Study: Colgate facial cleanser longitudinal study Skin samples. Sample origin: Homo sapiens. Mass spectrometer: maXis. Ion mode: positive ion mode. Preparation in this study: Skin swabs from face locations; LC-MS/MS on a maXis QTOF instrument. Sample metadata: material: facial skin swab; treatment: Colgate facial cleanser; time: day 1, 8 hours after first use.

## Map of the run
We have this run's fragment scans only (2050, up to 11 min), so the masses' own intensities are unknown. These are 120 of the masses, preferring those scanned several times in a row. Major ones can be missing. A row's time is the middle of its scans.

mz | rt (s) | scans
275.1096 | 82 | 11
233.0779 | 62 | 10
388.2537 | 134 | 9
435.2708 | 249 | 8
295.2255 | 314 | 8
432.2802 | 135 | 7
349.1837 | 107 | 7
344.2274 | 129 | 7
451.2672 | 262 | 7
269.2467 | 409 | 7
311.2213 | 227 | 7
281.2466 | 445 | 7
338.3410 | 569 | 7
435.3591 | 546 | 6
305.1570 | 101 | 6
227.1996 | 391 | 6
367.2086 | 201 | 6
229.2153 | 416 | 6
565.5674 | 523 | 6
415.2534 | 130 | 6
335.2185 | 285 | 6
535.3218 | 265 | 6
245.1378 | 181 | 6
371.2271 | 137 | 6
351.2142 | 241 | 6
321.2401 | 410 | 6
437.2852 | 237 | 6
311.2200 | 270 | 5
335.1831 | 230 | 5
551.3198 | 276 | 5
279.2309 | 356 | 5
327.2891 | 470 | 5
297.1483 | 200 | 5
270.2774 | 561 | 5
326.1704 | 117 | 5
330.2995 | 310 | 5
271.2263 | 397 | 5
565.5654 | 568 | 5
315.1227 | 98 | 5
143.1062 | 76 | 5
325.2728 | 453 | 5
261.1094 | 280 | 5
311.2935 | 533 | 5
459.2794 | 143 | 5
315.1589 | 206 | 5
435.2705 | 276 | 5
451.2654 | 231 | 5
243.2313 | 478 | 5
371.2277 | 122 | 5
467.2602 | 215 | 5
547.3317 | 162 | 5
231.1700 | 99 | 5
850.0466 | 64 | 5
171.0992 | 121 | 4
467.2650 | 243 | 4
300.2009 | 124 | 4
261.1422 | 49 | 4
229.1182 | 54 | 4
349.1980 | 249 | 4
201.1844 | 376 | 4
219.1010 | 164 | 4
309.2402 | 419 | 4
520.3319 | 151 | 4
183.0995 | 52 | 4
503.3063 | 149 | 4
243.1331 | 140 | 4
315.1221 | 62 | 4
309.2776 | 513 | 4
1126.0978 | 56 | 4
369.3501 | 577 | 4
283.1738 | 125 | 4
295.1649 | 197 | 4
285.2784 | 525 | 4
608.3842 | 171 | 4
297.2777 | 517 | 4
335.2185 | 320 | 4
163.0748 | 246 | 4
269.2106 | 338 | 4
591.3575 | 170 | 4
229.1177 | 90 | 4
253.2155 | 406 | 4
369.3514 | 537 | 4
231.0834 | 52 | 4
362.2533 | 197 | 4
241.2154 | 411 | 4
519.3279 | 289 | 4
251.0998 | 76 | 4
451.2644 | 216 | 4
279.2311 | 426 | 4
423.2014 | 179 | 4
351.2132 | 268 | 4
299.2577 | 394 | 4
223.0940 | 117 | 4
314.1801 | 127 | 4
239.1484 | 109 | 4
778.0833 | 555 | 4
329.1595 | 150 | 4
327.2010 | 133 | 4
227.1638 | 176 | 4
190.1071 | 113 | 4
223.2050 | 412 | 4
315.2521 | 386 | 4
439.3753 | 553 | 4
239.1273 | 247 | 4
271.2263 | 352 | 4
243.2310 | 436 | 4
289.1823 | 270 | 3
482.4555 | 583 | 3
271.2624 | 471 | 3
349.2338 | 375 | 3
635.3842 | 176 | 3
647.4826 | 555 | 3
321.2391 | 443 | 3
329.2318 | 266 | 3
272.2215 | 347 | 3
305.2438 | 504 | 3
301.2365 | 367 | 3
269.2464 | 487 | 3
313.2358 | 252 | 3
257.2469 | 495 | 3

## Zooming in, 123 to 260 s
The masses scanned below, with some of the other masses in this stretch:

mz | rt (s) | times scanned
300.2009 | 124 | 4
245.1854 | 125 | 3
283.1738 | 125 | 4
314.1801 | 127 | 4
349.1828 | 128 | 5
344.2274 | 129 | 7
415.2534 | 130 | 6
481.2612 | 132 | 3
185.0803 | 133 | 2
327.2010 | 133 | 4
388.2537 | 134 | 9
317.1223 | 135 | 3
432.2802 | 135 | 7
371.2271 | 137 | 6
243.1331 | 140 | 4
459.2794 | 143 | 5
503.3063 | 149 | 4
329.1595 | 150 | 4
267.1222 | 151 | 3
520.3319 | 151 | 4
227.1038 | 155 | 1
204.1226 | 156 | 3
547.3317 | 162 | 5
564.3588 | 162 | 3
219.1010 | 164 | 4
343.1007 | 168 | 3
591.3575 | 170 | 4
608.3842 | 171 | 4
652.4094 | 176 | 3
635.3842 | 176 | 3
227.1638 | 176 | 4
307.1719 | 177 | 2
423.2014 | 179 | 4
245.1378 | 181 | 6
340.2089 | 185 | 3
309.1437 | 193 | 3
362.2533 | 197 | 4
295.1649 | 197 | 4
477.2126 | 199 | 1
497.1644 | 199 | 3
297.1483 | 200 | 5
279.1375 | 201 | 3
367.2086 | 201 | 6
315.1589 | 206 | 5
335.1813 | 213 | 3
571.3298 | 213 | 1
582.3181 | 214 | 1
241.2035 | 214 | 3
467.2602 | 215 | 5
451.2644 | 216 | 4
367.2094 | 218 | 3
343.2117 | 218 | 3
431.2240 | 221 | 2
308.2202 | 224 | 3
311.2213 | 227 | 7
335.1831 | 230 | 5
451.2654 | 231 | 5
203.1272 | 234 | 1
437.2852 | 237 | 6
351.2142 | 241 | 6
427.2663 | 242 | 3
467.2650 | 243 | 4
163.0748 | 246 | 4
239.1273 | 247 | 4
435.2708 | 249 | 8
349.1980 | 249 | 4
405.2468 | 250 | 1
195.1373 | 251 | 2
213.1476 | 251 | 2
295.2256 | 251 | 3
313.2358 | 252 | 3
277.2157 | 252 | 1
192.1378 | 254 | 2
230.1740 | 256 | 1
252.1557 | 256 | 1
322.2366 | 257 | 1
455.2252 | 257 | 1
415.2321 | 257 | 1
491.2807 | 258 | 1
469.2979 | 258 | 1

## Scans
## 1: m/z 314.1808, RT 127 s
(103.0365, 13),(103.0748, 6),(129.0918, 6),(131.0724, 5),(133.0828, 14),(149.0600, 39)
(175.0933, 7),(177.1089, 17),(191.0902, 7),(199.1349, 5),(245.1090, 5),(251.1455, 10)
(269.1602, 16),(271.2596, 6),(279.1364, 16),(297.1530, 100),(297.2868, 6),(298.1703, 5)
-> Ion C12H28NO8+, likely [M+NH4]+ of C12H24O8; structure open. This scan alone may not settle the call.
Peak formulas, by exact mass: m/z 103.0748 C5H11O2+; m/z 149.0600 C9H9O2+; m/z 297.1530 C12H25O8+ (loss of NH3)

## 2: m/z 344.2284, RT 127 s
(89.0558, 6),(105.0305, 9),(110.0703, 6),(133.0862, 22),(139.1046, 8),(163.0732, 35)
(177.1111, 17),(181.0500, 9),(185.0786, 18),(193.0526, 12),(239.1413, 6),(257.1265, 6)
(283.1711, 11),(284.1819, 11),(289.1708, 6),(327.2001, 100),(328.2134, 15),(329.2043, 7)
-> Tentatively heptaethylene glycol, OCCOCCOCCOCCOCCOCCOCCO (C14H30O8, [M+NH4]+). This scan alone may not settle the call.
Possible structures for C14H30O8 [M+NH4]+ (probability): heptaethylene glycol, OCCOCCOCCOCCOCCOCCOCCO, p=0.55; not listed, p=0.45
Peak formulas, by exact mass: m/z 133.0862 C6H13O3+; m/z 177.1111 C8H17O4+; m/z 327.2001 C14H31O8+ (loss of NH3)

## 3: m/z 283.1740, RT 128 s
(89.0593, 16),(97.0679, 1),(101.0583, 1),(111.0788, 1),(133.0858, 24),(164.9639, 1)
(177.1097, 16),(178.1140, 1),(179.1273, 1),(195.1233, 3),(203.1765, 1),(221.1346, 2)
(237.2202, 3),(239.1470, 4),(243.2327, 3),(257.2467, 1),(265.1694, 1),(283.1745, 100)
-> [M+H]+ of C12H26O7; a weak lead is Hexaethylene glycol, OCCOCCOCCOCCOCCOCCO or something close to it. Likely class: Organooxygen compounds. This scan alone may not settle the call.
Possible structures for C12H26O7 [M+H]+ (probability): Hexaethylene glycol, OCCOCCOCCOCCOCCOCCO, p=0.35; not listed, p=0.65
Peak formulas, by exact mass: m/z 89.0593 C4H9O2+ (loss of C8H18O5); m/z 133.0858 C6H13O3+ (loss of C6H14O4); m/z 239.1470 C10H23O6+ (loss of C2H4O); m/z 283.1745 precursor

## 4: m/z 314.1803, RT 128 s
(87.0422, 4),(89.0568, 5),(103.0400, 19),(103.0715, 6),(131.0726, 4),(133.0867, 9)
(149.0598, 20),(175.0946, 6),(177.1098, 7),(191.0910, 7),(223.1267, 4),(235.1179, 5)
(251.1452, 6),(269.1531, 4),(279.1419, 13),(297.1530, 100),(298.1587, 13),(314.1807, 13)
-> Ion C12H28NO8+, likely [M+NH4]+ of C12H24O8; structure open. This scan alone may not settle the call.
Peak formulas, by exact mass: m/z 149.0598 C9H9O2+; m/z 235.1179 C10H19O6+; m/z 279.1419 C12H23O7+ (loss of H2O + NH3); m/z 297.1530 C12H25O8+ (loss of NH3); m/z 314.1807 precursor

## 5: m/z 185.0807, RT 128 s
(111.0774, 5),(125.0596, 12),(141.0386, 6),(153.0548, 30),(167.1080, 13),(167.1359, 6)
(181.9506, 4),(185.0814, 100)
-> Ion C9H13O4+, likely [M+H]+ of C9H12O4; structure open.
Possible structures for C9H12O4 [M+H]+ (probability): C=C(C)C(=O)C(=CC(=O)OC)OC (in silico), p=0.12; COC(=O)C1=C(O)C(C)C=C(O)C1, p=0.04; 2-[3-(methoxymethyl)furan-2-yl]propanoic acid, COCc1ccoc1C(C)C(=O)O, p=0.03; not listed, p=0.81
Peak formulas, by exact mass: m/z 125.0596 C7H9O2+ (loss of C2H4O2); m/z 153.0548 C8H9O3+ (loss of CH4O); m/z 185.0814 precursor

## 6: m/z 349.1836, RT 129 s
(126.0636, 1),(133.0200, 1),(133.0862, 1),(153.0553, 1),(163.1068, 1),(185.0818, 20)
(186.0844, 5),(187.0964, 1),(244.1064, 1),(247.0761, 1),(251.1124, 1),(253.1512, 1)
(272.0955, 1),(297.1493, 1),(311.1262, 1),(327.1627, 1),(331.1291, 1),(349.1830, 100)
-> Elutes with scan 2, and together they fit one molecule, C14H30O8, as [M+NH4]+ there and [M+Na]+ here. That would make the ion C14H30NaO8+.

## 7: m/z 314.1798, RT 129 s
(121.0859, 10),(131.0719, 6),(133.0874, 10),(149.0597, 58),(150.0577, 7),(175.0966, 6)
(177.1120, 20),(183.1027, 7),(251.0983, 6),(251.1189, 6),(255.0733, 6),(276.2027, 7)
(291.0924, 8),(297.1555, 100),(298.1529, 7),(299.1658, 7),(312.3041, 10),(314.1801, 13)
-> The ion is C12H28NO8+. This scan alone may not settle the call.

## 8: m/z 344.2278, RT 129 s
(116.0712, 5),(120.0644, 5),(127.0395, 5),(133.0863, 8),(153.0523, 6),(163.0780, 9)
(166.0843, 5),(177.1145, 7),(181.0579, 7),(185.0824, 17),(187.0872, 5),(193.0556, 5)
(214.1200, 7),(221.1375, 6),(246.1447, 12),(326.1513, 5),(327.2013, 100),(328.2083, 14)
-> Tentatively heptaethylene glycol, OCCOCCOCCOCCOCCOCCOCCO (C14H30O8, [M+NH4]+). This scan alone may not settle the call.
Possible structures for C14H30O8 [M+NH4]+ (probability): heptaethylene glycol, OCCOCCOCCOCCOCCOCCOCCO, p=0.57; not listed, p=0.43
Peak formulas, by exact mass: m/z 127.0395 C6H7O3+; m/z 133.0863 C6H13O3+; m/z 327.2013 C14H31O8+ (loss of NH3)

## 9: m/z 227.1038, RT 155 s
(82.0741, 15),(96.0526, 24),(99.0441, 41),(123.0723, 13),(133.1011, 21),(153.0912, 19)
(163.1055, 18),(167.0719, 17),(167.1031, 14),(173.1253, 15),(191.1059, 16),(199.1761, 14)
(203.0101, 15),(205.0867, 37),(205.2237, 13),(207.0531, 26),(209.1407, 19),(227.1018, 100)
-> Fragments with one fitting formula: 153.0912 C9H13O2+, 133.1011 C10H13+, 99.0441 C5H7O2+.

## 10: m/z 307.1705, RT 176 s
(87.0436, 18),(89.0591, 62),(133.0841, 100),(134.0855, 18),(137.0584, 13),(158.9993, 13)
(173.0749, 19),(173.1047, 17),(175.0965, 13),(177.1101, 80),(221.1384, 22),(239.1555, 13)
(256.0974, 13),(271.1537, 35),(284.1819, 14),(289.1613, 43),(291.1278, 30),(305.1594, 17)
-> Fragments with one fitting formula: 89.0591 C4H9O2+, 87.0436 C4H7O2+.

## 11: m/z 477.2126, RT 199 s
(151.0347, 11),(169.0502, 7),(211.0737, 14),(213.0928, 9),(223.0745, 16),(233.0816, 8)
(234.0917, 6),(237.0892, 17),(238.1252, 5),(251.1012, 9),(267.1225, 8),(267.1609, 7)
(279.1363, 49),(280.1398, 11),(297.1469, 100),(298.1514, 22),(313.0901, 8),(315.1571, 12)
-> Ion C25H33O9+, likely [M+H]+ of C25H32O9; structure open.
Peak formulas, by exact mass: m/z 211.0737 C14H11O2+; m/z 223.0745 C15H11O2+; m/z 237.0892 C16H13O2+; m/z 267.1225 C14H19O5+; m/z 279.1363 C19H19O2+ (loss of C6H14O7); m/z 297.1469 C19H21O3+ (loss of C6H12O6); m/z 313.0901 C14H17O8+ (loss of C11H16O); m/z 315.1571 C19H23O4+ (loss of C6H10O5)

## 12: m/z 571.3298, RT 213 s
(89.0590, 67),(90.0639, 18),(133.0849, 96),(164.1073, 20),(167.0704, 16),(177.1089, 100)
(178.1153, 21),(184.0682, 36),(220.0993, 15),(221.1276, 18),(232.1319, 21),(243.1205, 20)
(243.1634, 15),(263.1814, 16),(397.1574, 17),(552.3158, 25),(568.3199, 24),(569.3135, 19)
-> Ion formula probably C26H51O13+. This scan alone may not settle the call. Much of the strong signal is not assigned to this ion.

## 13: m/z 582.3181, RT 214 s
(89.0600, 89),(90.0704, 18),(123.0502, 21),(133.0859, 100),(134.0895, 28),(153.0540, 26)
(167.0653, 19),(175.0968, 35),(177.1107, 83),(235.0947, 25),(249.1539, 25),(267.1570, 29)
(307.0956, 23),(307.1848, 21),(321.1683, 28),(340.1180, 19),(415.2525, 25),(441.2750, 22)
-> Fragments with one fitting formula: 133.0859 C6H13O3+, 89.0600 C4H9O2+.

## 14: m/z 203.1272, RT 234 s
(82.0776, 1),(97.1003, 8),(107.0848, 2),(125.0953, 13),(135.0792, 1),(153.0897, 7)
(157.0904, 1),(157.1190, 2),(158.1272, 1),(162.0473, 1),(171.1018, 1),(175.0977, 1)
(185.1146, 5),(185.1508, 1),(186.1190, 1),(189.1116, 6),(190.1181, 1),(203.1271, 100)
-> Ion C10H19O4+, likely [M+H]+ of C10H18O4; structure open.
Possible structures for C10H18O4 [M+H]+ (probability): COC(=O)CCCCCCCC(=O)O, p=0.48; Sebacic acid, O=C(O)CCCCCCCCC(=O)O, p=0.19; not listed, p=0.33
Peak formulas, by exact mass: m/z 97.1003 C7H13+ (loss of C3H6O4); m/z 107.0848 C8H11+; m/z 125.0953 C8H13O+ (loss of C2H6O3); m/z 135.0792 C9H11O+; m/z 153.0897 C9H13O2+; m/z 171.1018 C9H15O3+ (loss of CH4O); m/z 189.1116 C9H17O4+ (loss of CH2); m/z 203.1271 precursor

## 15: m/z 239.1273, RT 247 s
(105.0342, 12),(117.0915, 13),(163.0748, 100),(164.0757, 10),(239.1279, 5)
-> Ion C13H19O4+, likely [M+H]+ of C13H18O4; structure open. Likely class: Benzene and substituted derivatives. This scan alone may not settle the call.
Peak formulas, by exact mass: m/z 105.0342 C7H5O+ (loss of C6H14O3); m/z 117.0915 C6H13O2+ (loss of C7H6O2); m/z 163.0748 C10H11O2+ (loss of C3H8O2); m/z 239.1279 precursor

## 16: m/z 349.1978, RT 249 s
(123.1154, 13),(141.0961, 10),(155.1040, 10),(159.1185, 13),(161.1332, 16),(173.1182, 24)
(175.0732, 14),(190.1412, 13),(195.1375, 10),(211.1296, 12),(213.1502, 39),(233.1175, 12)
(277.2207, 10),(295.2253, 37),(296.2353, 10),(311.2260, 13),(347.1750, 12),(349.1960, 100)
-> Ion formula probably C18H30NaO5+. This scan alone may not settle the call.

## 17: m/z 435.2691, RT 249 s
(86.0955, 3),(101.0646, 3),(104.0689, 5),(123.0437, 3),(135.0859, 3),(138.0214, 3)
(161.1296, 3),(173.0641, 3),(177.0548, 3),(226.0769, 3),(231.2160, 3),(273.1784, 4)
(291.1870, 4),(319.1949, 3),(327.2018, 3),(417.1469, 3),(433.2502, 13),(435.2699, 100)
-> Fragments with one fitting formula: 123.0437 C7H7O2+, 86.0955 C5H12N+.

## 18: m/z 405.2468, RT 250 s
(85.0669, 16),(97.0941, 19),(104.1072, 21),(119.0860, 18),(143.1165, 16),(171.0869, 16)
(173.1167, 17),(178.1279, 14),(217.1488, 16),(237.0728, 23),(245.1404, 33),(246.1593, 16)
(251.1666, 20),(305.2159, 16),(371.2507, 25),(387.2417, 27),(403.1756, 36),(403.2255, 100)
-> The ion is C20H37O8+. This scan alone may not settle the call. Much of the strong signal is not assigned to this ion.

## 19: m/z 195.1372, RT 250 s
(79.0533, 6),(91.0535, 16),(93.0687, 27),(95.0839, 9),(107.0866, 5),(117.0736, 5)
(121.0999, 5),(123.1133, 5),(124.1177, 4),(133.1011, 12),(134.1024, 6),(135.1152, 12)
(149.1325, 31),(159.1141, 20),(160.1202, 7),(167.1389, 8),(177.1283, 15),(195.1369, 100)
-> Ion C12H19O2+, likely [M+H-H2O]+ of C12H20O3; structure open. This scan alone may not settle the call.
Peak formulas, by exact mass: m/z 79.0533 C6H7+ (loss of C6H12O2); m/z 91.0535 C7H7+ (loss of C5H12O2); m/z 93.0687 C7H9+ (loss of C5H10O2); m/z 121.0999 C9H13+ (loss of C3H6O2); m/z 133.1011 C10H13+ (loss of C2H6O2); m/z 149.1325 C11H17+ (loss of CH2O2); m/z 195.1369 precursor

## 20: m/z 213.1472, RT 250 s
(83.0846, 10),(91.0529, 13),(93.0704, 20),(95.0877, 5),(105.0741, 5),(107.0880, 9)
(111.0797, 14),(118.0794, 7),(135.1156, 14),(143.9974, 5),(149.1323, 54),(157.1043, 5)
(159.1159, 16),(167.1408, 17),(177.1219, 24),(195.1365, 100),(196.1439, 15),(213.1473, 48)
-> Elutes with scan 19, and together they fit one molecule, C12H20O3, as [M+H-H2O]+ there and [M+H]+ here. That would make the ion C12H21O3+.
Peak formulas, by exact mass: m/z 83.0846 C6H11+ (loss of C6H10O3); m/z 93.0704 C7H9+ (loss of C5H12O3); m/z 111.0797 C7H11O+ (loss of C5H10O2); m/z 135.1156 C10H15+ (loss of C2H6O3); m/z 149.1323 C11H17+ (loss of CH2O2 + H2O); m/z 159.1159 C12H15+ (loss of 3 H2O); m/z 195.1365 C12H19O2+ (loss of H2O); m/z 213.1473 precursor

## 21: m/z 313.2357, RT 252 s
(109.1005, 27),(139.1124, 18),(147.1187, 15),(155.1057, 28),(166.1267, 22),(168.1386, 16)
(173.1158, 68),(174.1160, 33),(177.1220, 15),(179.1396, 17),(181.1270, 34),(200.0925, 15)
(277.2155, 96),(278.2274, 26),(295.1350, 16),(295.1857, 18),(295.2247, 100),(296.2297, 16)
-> The ion is C18H33O4+.

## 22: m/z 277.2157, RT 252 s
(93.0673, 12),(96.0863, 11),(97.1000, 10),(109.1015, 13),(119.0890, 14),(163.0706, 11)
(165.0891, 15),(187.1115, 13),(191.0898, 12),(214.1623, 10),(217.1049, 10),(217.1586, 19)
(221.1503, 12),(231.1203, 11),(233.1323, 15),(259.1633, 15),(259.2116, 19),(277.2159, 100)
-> Ion formula probably C18H29O2+. Much of the strong signal is not assigned to this ion.

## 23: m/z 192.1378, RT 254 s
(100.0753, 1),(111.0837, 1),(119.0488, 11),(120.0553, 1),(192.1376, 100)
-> Tentatively DEET, CCN(CC)C(=O)c1cccc(C)c1 (C12H17NO, [M+H]+).
Possible structures for C12H17NO [M+H]+ (probability): DEET, CCN(CC)C(=O)c1cccc(C)c1, p=0.52; N,N-diethyl-4-methylbenzamide, CCN(CC)C(=O)c1ccc(C)cc1, p=0.14; N,N-diethyl-2-methylbenzamide, CCN(CC)C(=O)c1ccccc1C, p=0.04; not listed, p=0.30
Peak formulas, by exact mass: m/z 100.0753 C5H10NO+ (loss of C7H8); m/z 119.0488 C8H7O+ (loss of C4H11N); m/z 192.1376 precursor

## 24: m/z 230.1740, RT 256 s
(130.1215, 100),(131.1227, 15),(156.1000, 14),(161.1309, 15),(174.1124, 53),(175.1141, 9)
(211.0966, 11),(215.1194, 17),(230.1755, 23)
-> [M+H]+ of C12H23NO3: Icaridin, CCC(C)OC(=O)N1CCCCC1CCO. This scan alone may not settle the call.
Possible structures for C12H23NO3 [M+H]+ (probability): Icaridin, CCC(C)OC(=O)N1CCCCC1CCO, p=0.93; not listed, p=0.07
Peak formulas, by exact mass: m/z 130.1215 C7H16NO+ (*N1CCCCC1CCO); m/z 174.1124 C8H16NO3+ (*OC(=O)N1CCCCC1CCO); m/z 230.1755 precursor

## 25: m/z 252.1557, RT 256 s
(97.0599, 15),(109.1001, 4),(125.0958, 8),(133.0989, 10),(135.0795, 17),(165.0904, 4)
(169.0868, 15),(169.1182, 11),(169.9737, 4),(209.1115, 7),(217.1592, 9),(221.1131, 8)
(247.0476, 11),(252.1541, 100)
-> Elutes with scan 24, and together they fit one molecule, C12H23NO3, as [M+H]+ there and [M+Na]+ here. From this scan alone: Precursor loses CH5N to 221.1131. Fragments with one fitting formula: 125.0958 C8H13O+, 109.1001 C8H13+.

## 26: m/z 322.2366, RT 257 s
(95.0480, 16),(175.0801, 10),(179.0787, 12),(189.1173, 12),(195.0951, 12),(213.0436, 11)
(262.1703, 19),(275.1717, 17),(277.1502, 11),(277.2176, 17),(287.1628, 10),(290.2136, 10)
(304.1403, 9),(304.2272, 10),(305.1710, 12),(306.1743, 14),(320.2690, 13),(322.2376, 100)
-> Ion formula probably C19H32NO3+.

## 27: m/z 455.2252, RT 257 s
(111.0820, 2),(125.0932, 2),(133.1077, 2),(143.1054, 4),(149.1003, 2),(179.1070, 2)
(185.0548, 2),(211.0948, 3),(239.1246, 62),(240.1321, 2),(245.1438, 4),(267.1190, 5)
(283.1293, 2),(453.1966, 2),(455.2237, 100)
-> Ion formula probably C21H36NaO9+.
Peak formulas, by exact mass: m/z 143.1054 C8H15O2+; m/z 211.0948 C11H15O4+; m/z 239.1246 C11H20NaO4+; m/z 267.1190 C12H20NaO5+ (loss of C9H16O4); m/z 455.2237 precursor

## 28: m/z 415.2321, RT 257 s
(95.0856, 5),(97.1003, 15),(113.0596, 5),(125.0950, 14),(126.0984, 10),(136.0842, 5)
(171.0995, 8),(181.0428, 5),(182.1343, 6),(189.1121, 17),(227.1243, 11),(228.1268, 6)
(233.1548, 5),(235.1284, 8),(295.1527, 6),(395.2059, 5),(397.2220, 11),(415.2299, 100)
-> The ion is C21H35O8+. This ion alone may not settle the call.

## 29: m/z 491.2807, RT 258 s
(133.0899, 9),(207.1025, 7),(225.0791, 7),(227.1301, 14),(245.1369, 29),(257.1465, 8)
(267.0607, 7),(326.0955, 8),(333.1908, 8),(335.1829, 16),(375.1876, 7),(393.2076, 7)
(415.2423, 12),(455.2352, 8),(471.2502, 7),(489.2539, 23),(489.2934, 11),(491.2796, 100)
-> Ion formula probably C22H44NaO10+. This ion alone may not settle the call.

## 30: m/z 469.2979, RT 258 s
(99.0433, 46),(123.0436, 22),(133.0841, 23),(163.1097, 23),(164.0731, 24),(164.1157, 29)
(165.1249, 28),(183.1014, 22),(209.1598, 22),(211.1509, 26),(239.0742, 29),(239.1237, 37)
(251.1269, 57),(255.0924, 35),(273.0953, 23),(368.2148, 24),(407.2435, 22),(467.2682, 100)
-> Ion formula probably C22H45O10+. This scan alone may not settle the call. Much of the strong signal is not assigned to this ion.

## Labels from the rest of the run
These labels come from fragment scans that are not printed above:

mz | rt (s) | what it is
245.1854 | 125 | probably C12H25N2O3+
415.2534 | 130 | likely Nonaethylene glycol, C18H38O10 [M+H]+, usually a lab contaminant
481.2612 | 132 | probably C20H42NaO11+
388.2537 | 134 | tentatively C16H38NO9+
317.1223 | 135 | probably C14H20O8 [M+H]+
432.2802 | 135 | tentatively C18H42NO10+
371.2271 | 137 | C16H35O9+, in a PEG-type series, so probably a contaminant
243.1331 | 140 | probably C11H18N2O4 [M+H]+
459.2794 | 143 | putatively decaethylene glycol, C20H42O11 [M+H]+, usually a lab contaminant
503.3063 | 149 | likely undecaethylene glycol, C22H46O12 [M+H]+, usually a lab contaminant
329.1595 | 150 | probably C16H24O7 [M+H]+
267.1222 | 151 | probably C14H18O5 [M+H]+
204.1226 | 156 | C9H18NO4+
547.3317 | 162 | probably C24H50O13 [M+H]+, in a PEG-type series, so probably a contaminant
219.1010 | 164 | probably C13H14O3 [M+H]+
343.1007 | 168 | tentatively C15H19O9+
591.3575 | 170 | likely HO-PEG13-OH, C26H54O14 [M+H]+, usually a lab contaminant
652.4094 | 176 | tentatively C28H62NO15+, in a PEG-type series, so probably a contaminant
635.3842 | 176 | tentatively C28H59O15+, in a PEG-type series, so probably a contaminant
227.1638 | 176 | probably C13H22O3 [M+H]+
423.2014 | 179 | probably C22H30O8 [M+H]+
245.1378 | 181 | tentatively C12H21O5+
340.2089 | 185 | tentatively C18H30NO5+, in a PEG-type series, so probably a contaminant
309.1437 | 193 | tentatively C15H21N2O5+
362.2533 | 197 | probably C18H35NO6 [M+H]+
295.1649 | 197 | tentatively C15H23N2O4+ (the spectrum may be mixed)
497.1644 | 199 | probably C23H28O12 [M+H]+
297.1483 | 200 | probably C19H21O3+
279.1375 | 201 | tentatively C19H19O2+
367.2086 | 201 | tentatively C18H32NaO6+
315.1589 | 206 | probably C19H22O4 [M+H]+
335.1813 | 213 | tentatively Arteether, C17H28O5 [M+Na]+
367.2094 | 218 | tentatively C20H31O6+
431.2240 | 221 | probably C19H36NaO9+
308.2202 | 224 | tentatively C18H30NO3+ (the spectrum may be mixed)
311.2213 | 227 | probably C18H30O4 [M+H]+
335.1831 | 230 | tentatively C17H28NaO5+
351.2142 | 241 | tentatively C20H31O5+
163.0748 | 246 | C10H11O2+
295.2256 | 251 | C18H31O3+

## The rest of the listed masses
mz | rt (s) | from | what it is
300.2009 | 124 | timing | probably [M+NH4]+ of the molecule that gives 283.1738 (tentatively Hexaethylene glycol or an isomer), usually a lab contaminant
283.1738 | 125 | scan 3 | tentatively Hexaethylene glycol or an isomer, C12H26O7 [M+H]+, usually a lab contaminant
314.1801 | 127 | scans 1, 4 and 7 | probably C12H24O8 [M+NH4]+
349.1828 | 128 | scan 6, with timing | probably [M+Na]+ of the molecule that gives 344.2274 (tentatively heptaethylene glycol), usually a lab contaminant
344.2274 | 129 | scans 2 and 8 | tentatively heptaethylene glycol, C14H30O8 [M+NH4]+, usually a lab contaminant
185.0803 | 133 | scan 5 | probably C9H12O4 [M+H]+
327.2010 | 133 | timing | probably [M+H]+ of the molecule that gives 344.2274 (tentatively heptaethylene glycol), usually a lab contaminant
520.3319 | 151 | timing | probably [M+NH4]+ of the molecule that gives 503.3063 (likely undecaethylene glycol), usually a lab contaminant
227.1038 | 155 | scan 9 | unknown
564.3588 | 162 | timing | probably [M+NH4]+ of the molecule that gives 547.3317 (C24H50O13), in a PEG-type series, so probably a contaminant
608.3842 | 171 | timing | probably [M+NH4]+ of the molecule that gives 591.3575 (likely HO-PEG13-OH), usually a lab contaminant
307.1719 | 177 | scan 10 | unknown
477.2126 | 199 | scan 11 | probably C25H32O9 [M+H]+
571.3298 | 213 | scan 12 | tentatively C26H51O13+ (the spectrum may be mixed)
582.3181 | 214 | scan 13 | unknown
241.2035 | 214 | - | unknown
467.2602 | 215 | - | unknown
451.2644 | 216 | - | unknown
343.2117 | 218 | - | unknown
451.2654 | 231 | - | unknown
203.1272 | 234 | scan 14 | probably C10H18O4 [M+H]+
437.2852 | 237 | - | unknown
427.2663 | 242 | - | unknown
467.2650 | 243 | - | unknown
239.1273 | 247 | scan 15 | probably C13H18O4 [M+H]+
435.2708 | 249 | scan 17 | unknown
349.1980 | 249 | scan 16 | tentatively C18H30NaO5+
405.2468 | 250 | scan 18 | probably C20H37O8+ (the spectrum may be mixed)
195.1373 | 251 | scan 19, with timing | probably [M+H-H2O]+ of the molecule that gives 213.1476 (C12H20O3)
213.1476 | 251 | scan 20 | probably C12H20O3 [M+H]+
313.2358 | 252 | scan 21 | probably C18H33O4+
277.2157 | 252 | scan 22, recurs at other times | tentatively C18H29O2+ (the spectrum may be mixed) (perhaps background, or a peak's tail)
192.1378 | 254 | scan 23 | tentatively DEET, C12H17NO [M+H]+
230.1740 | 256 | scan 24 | likely Icaridin, C12H23NO3 [M+H]+
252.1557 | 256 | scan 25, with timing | probably [M+Na]+ of the molecule that gives 230.1740 (likely Icaridin)
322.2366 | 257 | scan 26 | tentatively C19H32NO3+
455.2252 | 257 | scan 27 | tentatively C21H36NaO9+
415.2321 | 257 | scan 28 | probably C21H35O8+
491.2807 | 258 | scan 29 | tentatively C22H44NaO10+
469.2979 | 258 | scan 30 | tentatively C22H45O10+ (the spectrum may be mixed)

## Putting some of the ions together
- At 125 s, 2 masses probably come from one molecule, tentatively Hexaethylene glycol or an isomer (C12H26O7), usually a lab contaminant: 283.1738 [M+H]+ and 300.2009 [M+NH4]+.
- At 129 s, 3 masses probably come from one molecule, tentatively heptaethylene glycol (C14H30O8), usually a lab contaminant: 344.2274 [M+NH4]+, 327.2010 [M+H]+ and 349.1828 [M+Na]+.
- At 149 s, 2 masses probably come from one molecule, likely undecaethylene glycol (C22H46O12), usually a lab contaminant: 503.3063 [M+H]+ and 520.3319 [M+NH4]+.
- At 162 s, 2 masses probably come from one molecule, C24H50O13, in a PEG-type series, so probably a contaminant: 547.3317 [M+H]+ and 564.3588 [M+NH4]+.
- At 170 s, 2 masses probably come from one molecule, likely HO-PEG13-OH (C26H54O14), usually a lab contaminant: 591.3575 [M+H]+ and 608.3842 [M+NH4]+.
- At 251 s, 2 masses probably come from one molecule, C12H20O3: 213.1476 [M+H]+ and 195.1373 [M+H-H2O]+.
- At 256 s, 2 masses probably come from one molecule, likely Icaridin (C12H23NO3): 230.1740 [M+H]+ and 252.1557 [M+Na]+.